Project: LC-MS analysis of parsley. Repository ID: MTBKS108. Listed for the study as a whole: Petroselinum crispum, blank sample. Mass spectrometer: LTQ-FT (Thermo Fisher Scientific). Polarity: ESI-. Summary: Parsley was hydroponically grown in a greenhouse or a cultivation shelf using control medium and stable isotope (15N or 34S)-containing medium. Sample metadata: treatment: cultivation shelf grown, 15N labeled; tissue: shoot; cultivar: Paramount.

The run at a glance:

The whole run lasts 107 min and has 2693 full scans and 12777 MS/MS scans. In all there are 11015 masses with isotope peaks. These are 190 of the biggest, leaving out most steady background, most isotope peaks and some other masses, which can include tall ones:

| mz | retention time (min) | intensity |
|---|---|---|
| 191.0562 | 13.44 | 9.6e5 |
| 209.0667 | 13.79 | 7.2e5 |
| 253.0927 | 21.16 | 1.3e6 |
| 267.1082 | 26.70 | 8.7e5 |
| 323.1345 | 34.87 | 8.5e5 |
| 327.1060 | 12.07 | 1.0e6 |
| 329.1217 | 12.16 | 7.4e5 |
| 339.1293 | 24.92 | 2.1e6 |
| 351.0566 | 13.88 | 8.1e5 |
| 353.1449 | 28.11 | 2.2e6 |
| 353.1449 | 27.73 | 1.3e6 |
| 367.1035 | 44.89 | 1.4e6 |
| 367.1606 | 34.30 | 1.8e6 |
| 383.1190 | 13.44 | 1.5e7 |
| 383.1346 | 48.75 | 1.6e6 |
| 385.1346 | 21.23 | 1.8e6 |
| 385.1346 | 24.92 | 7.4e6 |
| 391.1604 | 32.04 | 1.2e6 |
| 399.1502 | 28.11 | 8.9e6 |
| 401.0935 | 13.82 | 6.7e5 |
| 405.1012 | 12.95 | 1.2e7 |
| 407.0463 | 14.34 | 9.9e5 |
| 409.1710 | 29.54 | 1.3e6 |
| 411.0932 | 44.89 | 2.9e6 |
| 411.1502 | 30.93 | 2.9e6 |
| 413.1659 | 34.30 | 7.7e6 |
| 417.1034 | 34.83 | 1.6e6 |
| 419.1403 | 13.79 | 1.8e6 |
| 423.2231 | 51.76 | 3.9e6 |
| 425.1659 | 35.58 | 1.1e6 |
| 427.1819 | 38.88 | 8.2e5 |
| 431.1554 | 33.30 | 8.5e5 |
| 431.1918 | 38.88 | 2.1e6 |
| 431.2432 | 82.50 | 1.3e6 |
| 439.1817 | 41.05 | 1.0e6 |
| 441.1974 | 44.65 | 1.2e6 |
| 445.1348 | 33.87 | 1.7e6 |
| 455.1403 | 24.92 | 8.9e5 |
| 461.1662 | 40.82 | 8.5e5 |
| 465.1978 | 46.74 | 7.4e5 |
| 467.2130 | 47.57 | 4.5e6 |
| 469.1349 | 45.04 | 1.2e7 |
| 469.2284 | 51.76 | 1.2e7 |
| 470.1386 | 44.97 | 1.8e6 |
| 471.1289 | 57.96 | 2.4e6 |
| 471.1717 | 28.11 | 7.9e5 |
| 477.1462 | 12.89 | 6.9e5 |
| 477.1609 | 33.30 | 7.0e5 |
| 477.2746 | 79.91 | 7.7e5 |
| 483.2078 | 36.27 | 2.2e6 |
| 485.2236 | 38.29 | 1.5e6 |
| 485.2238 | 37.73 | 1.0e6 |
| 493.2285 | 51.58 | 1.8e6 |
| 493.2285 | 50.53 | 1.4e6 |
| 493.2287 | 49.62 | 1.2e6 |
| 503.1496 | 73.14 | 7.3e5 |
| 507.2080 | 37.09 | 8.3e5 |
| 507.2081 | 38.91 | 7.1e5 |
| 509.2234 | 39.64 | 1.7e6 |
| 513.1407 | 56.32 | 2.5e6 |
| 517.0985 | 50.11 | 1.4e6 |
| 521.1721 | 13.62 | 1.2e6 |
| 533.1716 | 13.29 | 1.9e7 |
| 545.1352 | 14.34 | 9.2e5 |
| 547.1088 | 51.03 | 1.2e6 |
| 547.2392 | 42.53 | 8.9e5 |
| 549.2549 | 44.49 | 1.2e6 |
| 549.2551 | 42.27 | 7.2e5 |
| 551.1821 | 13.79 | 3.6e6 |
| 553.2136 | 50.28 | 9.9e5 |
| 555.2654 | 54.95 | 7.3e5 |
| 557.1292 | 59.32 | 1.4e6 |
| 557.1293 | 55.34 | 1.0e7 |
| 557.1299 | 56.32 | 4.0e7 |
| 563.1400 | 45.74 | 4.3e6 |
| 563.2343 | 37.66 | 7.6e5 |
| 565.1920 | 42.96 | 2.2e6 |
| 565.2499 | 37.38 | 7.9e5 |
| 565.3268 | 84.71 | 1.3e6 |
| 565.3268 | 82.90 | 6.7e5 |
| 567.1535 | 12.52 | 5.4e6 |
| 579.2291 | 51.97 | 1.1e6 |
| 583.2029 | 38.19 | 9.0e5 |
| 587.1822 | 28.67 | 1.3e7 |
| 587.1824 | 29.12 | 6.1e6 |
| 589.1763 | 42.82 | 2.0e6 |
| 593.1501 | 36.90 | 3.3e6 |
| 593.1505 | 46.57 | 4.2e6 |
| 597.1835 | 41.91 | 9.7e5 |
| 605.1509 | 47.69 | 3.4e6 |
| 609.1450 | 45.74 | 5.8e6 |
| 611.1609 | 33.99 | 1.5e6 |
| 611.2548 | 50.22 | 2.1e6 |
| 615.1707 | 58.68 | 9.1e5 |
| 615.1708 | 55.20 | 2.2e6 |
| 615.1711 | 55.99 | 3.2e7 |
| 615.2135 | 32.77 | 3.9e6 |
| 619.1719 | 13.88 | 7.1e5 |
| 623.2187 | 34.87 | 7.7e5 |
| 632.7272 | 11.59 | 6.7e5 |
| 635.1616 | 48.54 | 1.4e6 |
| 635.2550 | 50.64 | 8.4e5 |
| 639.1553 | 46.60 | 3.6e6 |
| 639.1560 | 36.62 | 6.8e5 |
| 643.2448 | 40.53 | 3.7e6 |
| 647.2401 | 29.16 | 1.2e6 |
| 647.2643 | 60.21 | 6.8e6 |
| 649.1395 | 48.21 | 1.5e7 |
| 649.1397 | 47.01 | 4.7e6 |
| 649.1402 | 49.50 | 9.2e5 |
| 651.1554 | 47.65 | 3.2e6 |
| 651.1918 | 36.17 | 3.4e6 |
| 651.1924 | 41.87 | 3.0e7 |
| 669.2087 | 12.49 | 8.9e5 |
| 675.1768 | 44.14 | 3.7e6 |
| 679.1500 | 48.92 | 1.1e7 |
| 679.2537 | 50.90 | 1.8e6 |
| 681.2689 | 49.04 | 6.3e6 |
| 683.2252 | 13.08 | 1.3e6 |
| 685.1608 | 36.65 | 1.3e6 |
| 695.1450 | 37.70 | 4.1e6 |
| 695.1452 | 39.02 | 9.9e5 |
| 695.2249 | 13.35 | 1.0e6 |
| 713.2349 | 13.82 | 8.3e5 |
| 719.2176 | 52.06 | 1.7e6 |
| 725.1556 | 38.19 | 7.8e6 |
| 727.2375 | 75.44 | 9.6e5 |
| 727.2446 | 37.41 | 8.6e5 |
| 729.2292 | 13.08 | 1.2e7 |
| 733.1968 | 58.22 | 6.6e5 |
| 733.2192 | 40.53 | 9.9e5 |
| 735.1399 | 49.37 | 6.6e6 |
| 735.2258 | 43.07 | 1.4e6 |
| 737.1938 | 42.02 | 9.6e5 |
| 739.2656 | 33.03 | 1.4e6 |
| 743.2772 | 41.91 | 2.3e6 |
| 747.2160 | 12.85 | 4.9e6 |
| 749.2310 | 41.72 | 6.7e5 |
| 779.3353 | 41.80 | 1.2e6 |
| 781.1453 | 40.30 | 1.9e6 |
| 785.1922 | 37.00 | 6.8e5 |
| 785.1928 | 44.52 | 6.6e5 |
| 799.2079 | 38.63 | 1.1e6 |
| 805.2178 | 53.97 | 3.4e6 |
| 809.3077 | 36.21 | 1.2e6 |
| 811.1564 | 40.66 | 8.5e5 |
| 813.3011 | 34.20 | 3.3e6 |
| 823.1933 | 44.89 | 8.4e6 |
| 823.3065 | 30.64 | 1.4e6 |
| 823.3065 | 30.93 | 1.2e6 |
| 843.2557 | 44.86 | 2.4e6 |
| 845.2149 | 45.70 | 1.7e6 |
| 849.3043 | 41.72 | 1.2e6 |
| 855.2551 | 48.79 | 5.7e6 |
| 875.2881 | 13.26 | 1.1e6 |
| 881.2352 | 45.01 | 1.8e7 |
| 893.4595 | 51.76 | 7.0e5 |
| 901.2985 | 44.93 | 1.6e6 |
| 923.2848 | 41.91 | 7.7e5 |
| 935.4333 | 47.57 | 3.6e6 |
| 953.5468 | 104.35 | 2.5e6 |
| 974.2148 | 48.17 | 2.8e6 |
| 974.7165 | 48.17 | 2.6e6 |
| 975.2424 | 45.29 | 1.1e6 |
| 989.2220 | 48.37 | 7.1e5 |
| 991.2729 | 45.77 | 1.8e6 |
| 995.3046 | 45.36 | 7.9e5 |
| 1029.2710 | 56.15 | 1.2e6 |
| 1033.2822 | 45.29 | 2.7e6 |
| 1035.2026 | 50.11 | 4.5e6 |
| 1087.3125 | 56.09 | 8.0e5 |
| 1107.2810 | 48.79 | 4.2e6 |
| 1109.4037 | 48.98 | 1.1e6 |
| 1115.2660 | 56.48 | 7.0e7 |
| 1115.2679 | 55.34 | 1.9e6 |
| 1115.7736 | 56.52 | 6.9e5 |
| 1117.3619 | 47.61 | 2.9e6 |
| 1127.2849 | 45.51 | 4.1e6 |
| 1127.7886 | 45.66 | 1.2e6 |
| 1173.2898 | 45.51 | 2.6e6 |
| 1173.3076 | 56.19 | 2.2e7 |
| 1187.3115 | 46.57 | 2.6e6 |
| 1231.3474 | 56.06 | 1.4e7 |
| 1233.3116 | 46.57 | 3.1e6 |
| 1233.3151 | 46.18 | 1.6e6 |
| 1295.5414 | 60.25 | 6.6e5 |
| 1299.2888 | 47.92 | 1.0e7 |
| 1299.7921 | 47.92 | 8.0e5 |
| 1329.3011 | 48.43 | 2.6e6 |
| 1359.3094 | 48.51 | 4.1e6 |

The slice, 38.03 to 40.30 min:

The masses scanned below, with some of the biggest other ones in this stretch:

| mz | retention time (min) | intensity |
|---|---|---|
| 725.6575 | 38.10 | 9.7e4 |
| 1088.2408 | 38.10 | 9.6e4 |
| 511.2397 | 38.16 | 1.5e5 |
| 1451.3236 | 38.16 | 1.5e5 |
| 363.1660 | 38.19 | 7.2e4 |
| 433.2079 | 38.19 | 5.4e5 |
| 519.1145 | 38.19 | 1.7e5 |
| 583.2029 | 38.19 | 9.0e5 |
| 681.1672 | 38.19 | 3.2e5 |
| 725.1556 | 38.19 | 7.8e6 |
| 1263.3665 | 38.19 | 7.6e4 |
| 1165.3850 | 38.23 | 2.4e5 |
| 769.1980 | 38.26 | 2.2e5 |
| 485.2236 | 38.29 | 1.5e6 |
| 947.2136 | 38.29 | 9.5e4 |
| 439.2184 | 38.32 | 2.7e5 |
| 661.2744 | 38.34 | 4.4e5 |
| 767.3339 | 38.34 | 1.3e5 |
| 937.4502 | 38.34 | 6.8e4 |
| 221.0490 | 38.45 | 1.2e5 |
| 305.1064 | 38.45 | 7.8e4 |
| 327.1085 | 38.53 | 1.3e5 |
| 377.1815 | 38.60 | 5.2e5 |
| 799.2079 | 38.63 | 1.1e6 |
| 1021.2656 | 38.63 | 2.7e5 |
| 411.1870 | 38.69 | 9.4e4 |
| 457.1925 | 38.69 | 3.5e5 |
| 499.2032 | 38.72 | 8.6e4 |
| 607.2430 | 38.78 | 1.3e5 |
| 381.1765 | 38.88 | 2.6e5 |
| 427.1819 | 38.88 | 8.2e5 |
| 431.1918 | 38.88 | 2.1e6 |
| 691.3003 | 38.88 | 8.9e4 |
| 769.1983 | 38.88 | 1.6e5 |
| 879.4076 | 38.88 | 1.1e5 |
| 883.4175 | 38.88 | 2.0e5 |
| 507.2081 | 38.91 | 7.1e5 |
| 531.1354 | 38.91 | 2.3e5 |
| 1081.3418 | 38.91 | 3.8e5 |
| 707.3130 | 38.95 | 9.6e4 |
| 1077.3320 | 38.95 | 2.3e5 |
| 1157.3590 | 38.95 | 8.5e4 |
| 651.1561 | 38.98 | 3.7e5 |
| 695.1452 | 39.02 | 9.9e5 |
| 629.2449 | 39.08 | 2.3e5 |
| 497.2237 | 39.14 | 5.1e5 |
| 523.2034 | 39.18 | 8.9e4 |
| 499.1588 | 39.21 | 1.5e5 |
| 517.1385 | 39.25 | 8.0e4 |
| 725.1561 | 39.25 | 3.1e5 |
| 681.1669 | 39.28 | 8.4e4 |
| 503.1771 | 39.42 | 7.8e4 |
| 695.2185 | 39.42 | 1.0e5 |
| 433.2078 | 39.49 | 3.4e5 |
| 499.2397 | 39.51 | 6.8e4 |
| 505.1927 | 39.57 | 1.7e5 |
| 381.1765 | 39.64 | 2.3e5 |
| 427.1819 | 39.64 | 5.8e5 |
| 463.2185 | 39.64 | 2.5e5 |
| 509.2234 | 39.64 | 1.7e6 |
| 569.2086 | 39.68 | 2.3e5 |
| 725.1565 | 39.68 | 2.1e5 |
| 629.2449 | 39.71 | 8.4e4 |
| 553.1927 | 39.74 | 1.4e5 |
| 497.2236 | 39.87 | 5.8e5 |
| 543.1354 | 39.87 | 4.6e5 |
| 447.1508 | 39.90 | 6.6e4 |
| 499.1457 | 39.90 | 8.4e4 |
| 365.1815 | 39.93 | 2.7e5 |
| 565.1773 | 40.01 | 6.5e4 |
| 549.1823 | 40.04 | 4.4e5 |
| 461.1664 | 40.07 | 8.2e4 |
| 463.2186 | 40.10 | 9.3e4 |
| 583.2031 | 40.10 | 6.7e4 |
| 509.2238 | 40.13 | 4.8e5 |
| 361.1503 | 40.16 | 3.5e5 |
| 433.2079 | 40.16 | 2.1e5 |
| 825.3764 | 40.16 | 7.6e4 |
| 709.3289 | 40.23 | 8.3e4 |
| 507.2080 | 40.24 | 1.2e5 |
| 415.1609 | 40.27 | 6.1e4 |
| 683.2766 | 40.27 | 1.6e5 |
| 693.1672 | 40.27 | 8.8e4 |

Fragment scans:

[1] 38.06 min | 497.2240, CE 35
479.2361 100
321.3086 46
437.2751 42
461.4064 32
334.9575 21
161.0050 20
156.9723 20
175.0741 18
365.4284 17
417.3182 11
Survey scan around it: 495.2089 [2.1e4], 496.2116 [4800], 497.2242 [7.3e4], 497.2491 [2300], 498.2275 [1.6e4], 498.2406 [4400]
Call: Best ion formula, uncertain: C21H37O13-. Much of the strong signal is not assigned to this ion.

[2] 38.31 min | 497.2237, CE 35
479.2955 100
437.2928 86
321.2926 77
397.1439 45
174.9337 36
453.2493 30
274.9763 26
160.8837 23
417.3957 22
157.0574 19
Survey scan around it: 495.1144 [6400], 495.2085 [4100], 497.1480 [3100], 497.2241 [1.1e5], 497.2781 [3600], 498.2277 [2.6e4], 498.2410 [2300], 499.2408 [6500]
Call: Best ion formula, uncertain: C21H37O13-. This scan alone may not settle the call. Much of the strong signal is not assigned to this ion.

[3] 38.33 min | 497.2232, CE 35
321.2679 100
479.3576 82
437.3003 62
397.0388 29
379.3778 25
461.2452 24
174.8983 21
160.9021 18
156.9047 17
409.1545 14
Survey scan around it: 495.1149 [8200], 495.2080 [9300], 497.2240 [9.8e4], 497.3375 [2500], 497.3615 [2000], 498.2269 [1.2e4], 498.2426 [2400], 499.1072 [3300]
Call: Best ion formula, uncertain: C21H37O13-. This scan alone may not settle the call. Much of the strong signal is not assigned to this ion.

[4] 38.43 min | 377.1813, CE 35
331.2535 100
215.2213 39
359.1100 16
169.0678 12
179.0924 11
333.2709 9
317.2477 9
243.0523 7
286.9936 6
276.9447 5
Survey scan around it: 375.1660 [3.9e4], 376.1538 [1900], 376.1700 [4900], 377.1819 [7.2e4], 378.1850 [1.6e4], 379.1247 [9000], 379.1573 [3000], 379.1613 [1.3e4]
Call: Best ion formula, uncertain: C17H29O9-. This scan alone may not settle the call. Much of the strong signal is not assigned to this ion.

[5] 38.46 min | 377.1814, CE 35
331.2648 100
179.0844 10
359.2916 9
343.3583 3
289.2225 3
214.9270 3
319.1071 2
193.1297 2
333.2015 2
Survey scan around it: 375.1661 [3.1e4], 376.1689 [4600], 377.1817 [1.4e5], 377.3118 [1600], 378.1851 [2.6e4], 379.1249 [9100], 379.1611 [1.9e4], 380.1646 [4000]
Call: Best ion formula, uncertain: C17H29O9-. This scan alone may not settle the call. Much of the strong signal is not assigned to this ion.

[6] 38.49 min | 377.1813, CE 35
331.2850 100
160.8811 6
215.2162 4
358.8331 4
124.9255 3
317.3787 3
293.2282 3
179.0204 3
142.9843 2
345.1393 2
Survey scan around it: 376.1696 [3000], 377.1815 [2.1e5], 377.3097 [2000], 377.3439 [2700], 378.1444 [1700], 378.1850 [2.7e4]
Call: Best ion formula, uncertain: C17H29O9-. This scan alone may not settle the call. Much of the strong signal is not assigned to this ion.

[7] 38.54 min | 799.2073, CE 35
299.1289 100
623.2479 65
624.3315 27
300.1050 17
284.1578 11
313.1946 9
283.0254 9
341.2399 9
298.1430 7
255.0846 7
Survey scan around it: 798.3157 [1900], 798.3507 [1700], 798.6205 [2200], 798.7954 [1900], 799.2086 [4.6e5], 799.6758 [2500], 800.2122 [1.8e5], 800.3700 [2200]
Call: Best ion formula, uncertain: C38H39O19-.
Assigned peaks: m/z 284.1578 C22H20-•; m/z 299.1289 C18H19O4-

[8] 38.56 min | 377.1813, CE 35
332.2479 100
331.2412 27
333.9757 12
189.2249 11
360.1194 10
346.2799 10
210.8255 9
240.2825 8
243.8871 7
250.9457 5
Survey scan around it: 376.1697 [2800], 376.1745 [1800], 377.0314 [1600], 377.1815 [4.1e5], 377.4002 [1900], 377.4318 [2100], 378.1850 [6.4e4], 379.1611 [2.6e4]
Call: Best ion formula, uncertain: C17H29O9-. This scan alone may not settle the call. Much of the strong signal is not assigned to this ion.

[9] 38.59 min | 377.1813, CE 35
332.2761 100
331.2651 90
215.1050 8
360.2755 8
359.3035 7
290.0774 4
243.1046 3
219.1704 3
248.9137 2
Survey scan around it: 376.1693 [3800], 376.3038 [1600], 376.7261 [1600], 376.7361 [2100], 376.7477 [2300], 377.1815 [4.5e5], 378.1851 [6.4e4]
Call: Best ion formula, uncertain: C17H29O9-. This scan alone may not settle the call. Much of the strong signal is not assigned to this ion.

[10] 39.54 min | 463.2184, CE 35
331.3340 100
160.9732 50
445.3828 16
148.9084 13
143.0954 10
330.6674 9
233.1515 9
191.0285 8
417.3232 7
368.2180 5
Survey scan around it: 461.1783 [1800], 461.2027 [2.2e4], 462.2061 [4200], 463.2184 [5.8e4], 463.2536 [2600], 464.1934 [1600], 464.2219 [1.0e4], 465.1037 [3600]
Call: Best ion formula, uncertain: C21H35O11-. Much of the strong signal is not assigned to this ion.

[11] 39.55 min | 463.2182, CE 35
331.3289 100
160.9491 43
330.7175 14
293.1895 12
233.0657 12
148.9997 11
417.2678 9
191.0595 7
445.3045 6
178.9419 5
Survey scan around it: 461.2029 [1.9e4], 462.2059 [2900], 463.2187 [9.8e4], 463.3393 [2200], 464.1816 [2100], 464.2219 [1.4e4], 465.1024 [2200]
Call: Best ion formula, uncertain: C21H35O11-. Much of the strong signal is not assigned to this ion.

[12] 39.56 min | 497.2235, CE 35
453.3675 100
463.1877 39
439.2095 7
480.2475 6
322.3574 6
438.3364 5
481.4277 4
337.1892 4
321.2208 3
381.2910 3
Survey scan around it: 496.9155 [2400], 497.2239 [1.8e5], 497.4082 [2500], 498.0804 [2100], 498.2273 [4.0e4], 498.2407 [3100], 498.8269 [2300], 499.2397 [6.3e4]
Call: Best ion formula, uncertain: C21H37O13-. This scan alone may not settle the call. Much of the strong signal is not assigned to this ion.

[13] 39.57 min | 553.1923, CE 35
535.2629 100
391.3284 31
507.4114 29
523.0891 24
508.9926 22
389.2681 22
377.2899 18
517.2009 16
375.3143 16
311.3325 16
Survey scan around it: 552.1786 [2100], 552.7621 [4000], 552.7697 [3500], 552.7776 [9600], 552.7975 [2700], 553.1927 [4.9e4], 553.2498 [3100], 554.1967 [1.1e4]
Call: Composition C26H33O13-; not identified further. This scan alone may not settle the call. Much of the strong signal is not assigned to this ion.

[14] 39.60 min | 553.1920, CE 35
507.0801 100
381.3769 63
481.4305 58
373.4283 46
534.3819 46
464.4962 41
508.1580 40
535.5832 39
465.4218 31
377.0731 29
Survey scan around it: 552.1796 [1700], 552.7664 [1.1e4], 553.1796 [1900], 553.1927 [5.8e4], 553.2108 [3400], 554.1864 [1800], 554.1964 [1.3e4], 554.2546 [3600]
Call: Best ion formula, uncertain: C26H33O13-. Much of the strong signal is not assigned to this ion.

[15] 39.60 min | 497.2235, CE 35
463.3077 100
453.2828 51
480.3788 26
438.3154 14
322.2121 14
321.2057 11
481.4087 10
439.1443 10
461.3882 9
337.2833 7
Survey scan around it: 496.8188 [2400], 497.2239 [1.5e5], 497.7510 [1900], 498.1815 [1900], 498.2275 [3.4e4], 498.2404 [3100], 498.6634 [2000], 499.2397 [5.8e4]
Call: Best ion formula, uncertain: C21H37O13-. This scan alone may not settle the call. Much of the strong signal is not assigned to this ion.

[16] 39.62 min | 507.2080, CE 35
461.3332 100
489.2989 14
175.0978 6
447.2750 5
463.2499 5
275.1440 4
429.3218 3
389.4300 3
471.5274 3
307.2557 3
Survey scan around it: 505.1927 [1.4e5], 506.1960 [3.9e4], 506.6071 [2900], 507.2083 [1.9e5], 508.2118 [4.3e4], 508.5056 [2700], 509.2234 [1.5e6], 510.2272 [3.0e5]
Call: Best ion formula, uncertain: C22H35O13-. This scan alone may not settle the call. Much of the strong signal is not assigned to this ion.

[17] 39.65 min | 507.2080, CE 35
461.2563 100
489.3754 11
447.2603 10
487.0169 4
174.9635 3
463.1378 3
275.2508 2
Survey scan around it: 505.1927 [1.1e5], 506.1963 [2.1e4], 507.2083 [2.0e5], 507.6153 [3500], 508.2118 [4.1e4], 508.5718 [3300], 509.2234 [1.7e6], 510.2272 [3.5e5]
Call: Best ion formula, uncertain: C22H35O13-. This scan alone may not settle the call. Much of the strong signal is not assigned to this ion.

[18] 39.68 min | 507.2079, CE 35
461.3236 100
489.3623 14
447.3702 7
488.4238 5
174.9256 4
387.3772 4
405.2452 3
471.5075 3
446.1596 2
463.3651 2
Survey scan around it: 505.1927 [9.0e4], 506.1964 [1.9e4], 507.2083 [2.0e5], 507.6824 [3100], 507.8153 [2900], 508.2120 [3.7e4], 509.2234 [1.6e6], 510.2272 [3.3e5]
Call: Best ion formula, uncertain: C22H35O13-. This scan alone may not settle the call. Much of the strong signal is not assigned to this ion.

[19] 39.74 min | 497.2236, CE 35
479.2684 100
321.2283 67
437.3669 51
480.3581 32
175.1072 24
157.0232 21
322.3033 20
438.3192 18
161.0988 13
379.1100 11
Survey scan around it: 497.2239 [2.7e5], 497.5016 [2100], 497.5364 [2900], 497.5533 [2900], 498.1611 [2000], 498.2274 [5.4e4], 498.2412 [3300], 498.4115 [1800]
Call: Best ion formula, uncertain: C21H37O13-. This scan alone may not settle the call. Much of the strong signal is not assigned to this ion.

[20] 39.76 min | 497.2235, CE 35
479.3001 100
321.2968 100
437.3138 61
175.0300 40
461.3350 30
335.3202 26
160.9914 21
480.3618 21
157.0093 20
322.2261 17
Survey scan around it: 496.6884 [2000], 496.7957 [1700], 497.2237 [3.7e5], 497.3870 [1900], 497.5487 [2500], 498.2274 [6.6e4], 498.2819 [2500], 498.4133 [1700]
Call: Best ion formula, uncertain: C21H37O13-. This scan alone may not settle the call. Much of the strong signal is not assigned to this ion.

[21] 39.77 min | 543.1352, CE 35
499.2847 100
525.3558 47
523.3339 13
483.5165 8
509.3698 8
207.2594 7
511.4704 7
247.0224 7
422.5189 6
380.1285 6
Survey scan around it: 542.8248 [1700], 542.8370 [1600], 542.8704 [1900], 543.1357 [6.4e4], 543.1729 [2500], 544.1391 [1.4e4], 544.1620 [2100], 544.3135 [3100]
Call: Best ion formula, uncertain: C23H27O15-. Much of the strong signal is not assigned to this ion.

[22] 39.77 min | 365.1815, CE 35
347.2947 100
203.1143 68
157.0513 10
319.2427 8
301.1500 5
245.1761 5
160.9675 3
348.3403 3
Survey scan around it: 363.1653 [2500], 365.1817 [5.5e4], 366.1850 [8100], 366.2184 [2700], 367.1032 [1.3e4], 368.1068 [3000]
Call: Composition C16H29O9-; not identified further. This scan alone may not settle the call. Much of the strong signal is not assigned to this ion.

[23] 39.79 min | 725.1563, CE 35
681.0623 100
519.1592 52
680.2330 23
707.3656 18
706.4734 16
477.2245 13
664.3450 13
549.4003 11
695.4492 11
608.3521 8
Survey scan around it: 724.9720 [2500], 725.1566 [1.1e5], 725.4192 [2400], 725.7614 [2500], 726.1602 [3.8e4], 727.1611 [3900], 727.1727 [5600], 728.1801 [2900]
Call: Best ion formula, uncertain: C31H33O20-. Much of the strong signal is not assigned to this ion.

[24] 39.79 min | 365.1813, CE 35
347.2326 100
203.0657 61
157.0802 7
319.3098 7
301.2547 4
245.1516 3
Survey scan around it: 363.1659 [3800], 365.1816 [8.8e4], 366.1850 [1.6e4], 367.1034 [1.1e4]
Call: Composition C16H29O9-; not identified further. This scan alone may not settle the call. Much of the strong signal is not assigned to this ion.

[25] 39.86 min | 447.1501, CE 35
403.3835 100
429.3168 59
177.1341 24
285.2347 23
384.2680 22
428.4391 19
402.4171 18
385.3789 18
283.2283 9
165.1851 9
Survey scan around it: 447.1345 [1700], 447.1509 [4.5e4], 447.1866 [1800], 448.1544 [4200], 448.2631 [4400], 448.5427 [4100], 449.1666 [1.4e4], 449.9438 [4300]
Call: Best ion formula, uncertain: C19H27O12-. This scan alone may not settle the call. Much of the strong signal is not assigned to this ion.

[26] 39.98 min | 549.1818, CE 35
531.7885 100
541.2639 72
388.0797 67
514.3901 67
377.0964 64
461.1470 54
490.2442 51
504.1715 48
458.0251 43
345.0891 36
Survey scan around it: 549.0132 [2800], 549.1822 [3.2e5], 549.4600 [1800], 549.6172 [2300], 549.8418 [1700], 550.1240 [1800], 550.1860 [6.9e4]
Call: Best ion formula, uncertain: C23H33O15-. This scan alone may not settle the call. Much of the strong signal is not assigned to this ion.

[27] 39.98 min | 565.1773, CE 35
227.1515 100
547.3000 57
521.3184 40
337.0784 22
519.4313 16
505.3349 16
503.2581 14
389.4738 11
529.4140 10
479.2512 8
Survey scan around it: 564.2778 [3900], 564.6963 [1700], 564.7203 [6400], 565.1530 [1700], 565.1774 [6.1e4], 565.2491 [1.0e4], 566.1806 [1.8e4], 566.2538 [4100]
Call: Best ion formula, uncertain: C23H33O16-. Much of the strong signal is not assigned to this ion.

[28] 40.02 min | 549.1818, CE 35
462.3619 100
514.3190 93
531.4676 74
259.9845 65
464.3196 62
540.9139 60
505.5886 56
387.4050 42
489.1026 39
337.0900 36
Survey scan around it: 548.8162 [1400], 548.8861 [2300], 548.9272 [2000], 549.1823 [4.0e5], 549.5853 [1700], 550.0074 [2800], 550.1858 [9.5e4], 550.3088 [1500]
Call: Best ion formula, uncertain: C23H33O15-. This scan alone may not settle the call. Much of the strong signal is not assigned to this ion.

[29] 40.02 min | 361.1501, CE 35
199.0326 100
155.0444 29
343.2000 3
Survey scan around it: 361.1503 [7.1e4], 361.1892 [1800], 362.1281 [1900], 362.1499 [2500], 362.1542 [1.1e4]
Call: Composition C16H25O9-; not identified further. This scan alone may not settle the call. Much of the strong signal is not assigned to this ion.

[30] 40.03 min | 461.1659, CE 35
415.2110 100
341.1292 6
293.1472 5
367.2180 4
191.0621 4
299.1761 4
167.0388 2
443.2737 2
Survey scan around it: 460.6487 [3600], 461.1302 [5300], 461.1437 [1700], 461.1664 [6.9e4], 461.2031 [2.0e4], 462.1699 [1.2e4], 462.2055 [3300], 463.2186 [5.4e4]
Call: Composition C20H29O12-; not identified further. This scan alone may not settle the call. Much of the strong signal is not assigned to this ion.

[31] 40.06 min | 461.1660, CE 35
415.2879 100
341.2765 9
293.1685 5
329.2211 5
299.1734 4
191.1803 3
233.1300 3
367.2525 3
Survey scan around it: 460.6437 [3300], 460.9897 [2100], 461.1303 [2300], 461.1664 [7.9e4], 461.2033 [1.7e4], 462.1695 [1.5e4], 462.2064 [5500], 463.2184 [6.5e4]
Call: Composition C20H29O12-; not identified further. This scan alone may not settle the call. Much of the strong signal is not assigned to this ion.

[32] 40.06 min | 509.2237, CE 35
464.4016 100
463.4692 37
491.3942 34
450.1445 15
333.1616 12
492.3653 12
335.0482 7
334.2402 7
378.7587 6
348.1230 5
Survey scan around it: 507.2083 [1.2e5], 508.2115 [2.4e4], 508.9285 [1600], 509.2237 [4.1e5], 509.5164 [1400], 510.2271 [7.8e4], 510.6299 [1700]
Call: Composition C22H37O13-; not identified further. This scan alone may not settle the call. Much of the strong signal is not assigned to this ion.

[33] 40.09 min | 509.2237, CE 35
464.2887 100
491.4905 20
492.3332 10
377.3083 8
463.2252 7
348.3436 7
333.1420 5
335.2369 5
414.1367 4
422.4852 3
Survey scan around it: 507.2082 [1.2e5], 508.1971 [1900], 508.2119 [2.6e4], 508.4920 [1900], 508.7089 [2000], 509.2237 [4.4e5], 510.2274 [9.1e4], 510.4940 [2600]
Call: Best ion formula, uncertain: C22H37O13-. Much of the strong signal is not assigned to this ion.

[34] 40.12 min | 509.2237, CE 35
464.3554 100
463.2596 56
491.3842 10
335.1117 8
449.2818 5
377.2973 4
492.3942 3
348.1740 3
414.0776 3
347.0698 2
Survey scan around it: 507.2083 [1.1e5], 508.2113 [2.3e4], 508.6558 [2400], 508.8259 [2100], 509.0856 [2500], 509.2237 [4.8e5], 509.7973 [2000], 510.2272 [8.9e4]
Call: Composition C22H37O13-; not identified further. This scan alone may not settle the call. Much of the strong signal is not assigned to this ion.

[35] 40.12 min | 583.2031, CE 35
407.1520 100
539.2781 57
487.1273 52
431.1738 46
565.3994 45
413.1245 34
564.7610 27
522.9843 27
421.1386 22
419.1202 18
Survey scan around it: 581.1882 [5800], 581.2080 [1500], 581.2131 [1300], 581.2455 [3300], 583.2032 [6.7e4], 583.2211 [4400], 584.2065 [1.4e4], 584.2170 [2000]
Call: Best ion formula, uncertain: C27H35O14-. This scan alone may not settle the call. Much of the strong signal is not assigned to this ion.

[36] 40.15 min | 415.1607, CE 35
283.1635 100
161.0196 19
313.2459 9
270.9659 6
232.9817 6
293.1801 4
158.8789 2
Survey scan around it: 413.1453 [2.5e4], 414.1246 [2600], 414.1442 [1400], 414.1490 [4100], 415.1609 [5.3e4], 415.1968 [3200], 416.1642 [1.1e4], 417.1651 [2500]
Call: Best ion formula, uncertain: C19H27O10-. Another ion of the same compound would help confirm this. Much of the strong signal is not assigned to this ion.

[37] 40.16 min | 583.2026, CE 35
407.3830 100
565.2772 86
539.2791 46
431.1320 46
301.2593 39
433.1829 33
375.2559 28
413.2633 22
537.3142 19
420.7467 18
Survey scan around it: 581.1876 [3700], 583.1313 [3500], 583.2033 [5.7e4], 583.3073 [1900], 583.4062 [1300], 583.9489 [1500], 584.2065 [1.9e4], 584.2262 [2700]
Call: Best ion formula, uncertain: C27H35O14-. This scan alone may not settle the call. Much of the strong signal is not assigned to this ion.

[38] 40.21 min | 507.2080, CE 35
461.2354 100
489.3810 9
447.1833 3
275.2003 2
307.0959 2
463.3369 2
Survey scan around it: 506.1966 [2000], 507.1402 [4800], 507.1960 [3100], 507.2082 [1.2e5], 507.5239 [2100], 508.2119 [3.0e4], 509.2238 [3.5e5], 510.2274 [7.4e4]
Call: Tentative formulas, best first: C30H30F3N2S-, score 0.52.

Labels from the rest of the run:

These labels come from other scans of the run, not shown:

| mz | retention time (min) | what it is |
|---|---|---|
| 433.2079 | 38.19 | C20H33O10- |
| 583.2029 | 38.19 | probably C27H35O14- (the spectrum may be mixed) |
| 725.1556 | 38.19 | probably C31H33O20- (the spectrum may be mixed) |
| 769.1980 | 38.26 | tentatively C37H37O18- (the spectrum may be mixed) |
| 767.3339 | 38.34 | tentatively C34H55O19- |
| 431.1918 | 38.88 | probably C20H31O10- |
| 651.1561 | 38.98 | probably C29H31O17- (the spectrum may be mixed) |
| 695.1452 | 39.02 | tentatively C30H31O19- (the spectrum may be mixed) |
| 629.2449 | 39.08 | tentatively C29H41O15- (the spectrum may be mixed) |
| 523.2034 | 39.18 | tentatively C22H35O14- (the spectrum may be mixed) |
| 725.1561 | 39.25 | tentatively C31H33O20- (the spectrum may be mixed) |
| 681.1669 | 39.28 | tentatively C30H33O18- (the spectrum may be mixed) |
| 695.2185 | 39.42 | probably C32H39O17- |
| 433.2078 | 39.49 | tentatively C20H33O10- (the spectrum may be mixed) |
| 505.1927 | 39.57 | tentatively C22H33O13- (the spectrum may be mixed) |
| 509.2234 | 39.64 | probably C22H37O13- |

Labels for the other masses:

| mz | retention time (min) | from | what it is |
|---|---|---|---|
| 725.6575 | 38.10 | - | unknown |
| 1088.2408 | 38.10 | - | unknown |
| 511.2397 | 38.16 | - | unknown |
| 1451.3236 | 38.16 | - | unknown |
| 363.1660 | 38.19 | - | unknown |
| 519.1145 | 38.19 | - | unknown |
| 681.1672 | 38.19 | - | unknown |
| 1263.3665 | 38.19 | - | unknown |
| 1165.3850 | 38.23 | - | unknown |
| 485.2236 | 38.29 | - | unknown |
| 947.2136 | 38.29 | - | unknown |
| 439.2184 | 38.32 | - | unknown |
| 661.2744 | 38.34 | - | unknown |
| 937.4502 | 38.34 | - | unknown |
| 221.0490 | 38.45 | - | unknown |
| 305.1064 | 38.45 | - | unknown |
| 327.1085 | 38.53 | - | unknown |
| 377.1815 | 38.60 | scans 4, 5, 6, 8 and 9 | tentatively C17H29O9- (the spectrum may be mixed) |
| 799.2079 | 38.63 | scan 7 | tentatively C38H39O19- |
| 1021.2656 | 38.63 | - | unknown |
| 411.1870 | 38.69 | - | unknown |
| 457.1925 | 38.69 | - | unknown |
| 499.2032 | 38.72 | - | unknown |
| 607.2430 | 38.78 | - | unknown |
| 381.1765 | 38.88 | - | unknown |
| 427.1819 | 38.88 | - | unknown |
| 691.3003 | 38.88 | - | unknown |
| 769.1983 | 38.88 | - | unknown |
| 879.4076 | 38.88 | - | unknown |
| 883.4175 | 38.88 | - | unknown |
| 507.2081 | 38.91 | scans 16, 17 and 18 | tentatively C22H35O13- (the spectrum may be mixed) |
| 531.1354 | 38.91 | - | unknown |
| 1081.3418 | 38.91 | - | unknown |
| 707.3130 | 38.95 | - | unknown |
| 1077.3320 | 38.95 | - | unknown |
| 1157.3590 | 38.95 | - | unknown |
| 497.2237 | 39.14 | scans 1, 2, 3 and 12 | tentatively C21H37O13- (the spectrum may be mixed) |
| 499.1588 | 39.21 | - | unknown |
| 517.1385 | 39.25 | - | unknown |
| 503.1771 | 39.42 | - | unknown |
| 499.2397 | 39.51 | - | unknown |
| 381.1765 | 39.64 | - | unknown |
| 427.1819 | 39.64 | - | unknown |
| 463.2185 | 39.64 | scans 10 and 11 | tentatively C21H35O11- (the spectrum may be mixed) |
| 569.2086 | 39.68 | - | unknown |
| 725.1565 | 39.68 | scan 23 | tentatively C31H33O20- (the spectrum may be mixed) |
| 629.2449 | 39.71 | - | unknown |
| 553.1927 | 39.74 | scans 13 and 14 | probably C26H33O13- (the spectrum may be mixed) |
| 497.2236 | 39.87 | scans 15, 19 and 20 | tentatively C21H37O13- (the spectrum may be mixed) |
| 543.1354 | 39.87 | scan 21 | tentatively C23H27O15- (the spectrum may be mixed) |
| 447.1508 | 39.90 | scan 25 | tentatively C19H27O12- (the spectrum may be mixed) |
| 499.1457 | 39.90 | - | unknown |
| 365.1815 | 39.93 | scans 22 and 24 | probably C16H29O9- (the spectrum may be mixed) |
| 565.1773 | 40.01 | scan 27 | tentatively C23H33O16- (the spectrum may be mixed) |
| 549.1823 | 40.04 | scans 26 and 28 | tentatively C23H33O15- (the spectrum may be mixed) |
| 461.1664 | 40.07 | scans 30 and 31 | probably C20H29O12- (the spectrum may be mixed) |
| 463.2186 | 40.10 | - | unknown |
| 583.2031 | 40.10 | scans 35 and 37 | tentatively C27H35O14- (the spectrum may be mixed) |
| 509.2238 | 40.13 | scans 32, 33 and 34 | probably C22H37O13- (the spectrum may be mixed) |
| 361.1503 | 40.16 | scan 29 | probably C16H25O9- (the spectrum may be mixed) |
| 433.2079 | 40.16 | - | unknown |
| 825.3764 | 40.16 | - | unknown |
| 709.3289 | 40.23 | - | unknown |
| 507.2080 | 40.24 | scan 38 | unknown |
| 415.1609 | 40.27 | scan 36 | tentatively C19H27O10- (the spectrum may be mixed) |
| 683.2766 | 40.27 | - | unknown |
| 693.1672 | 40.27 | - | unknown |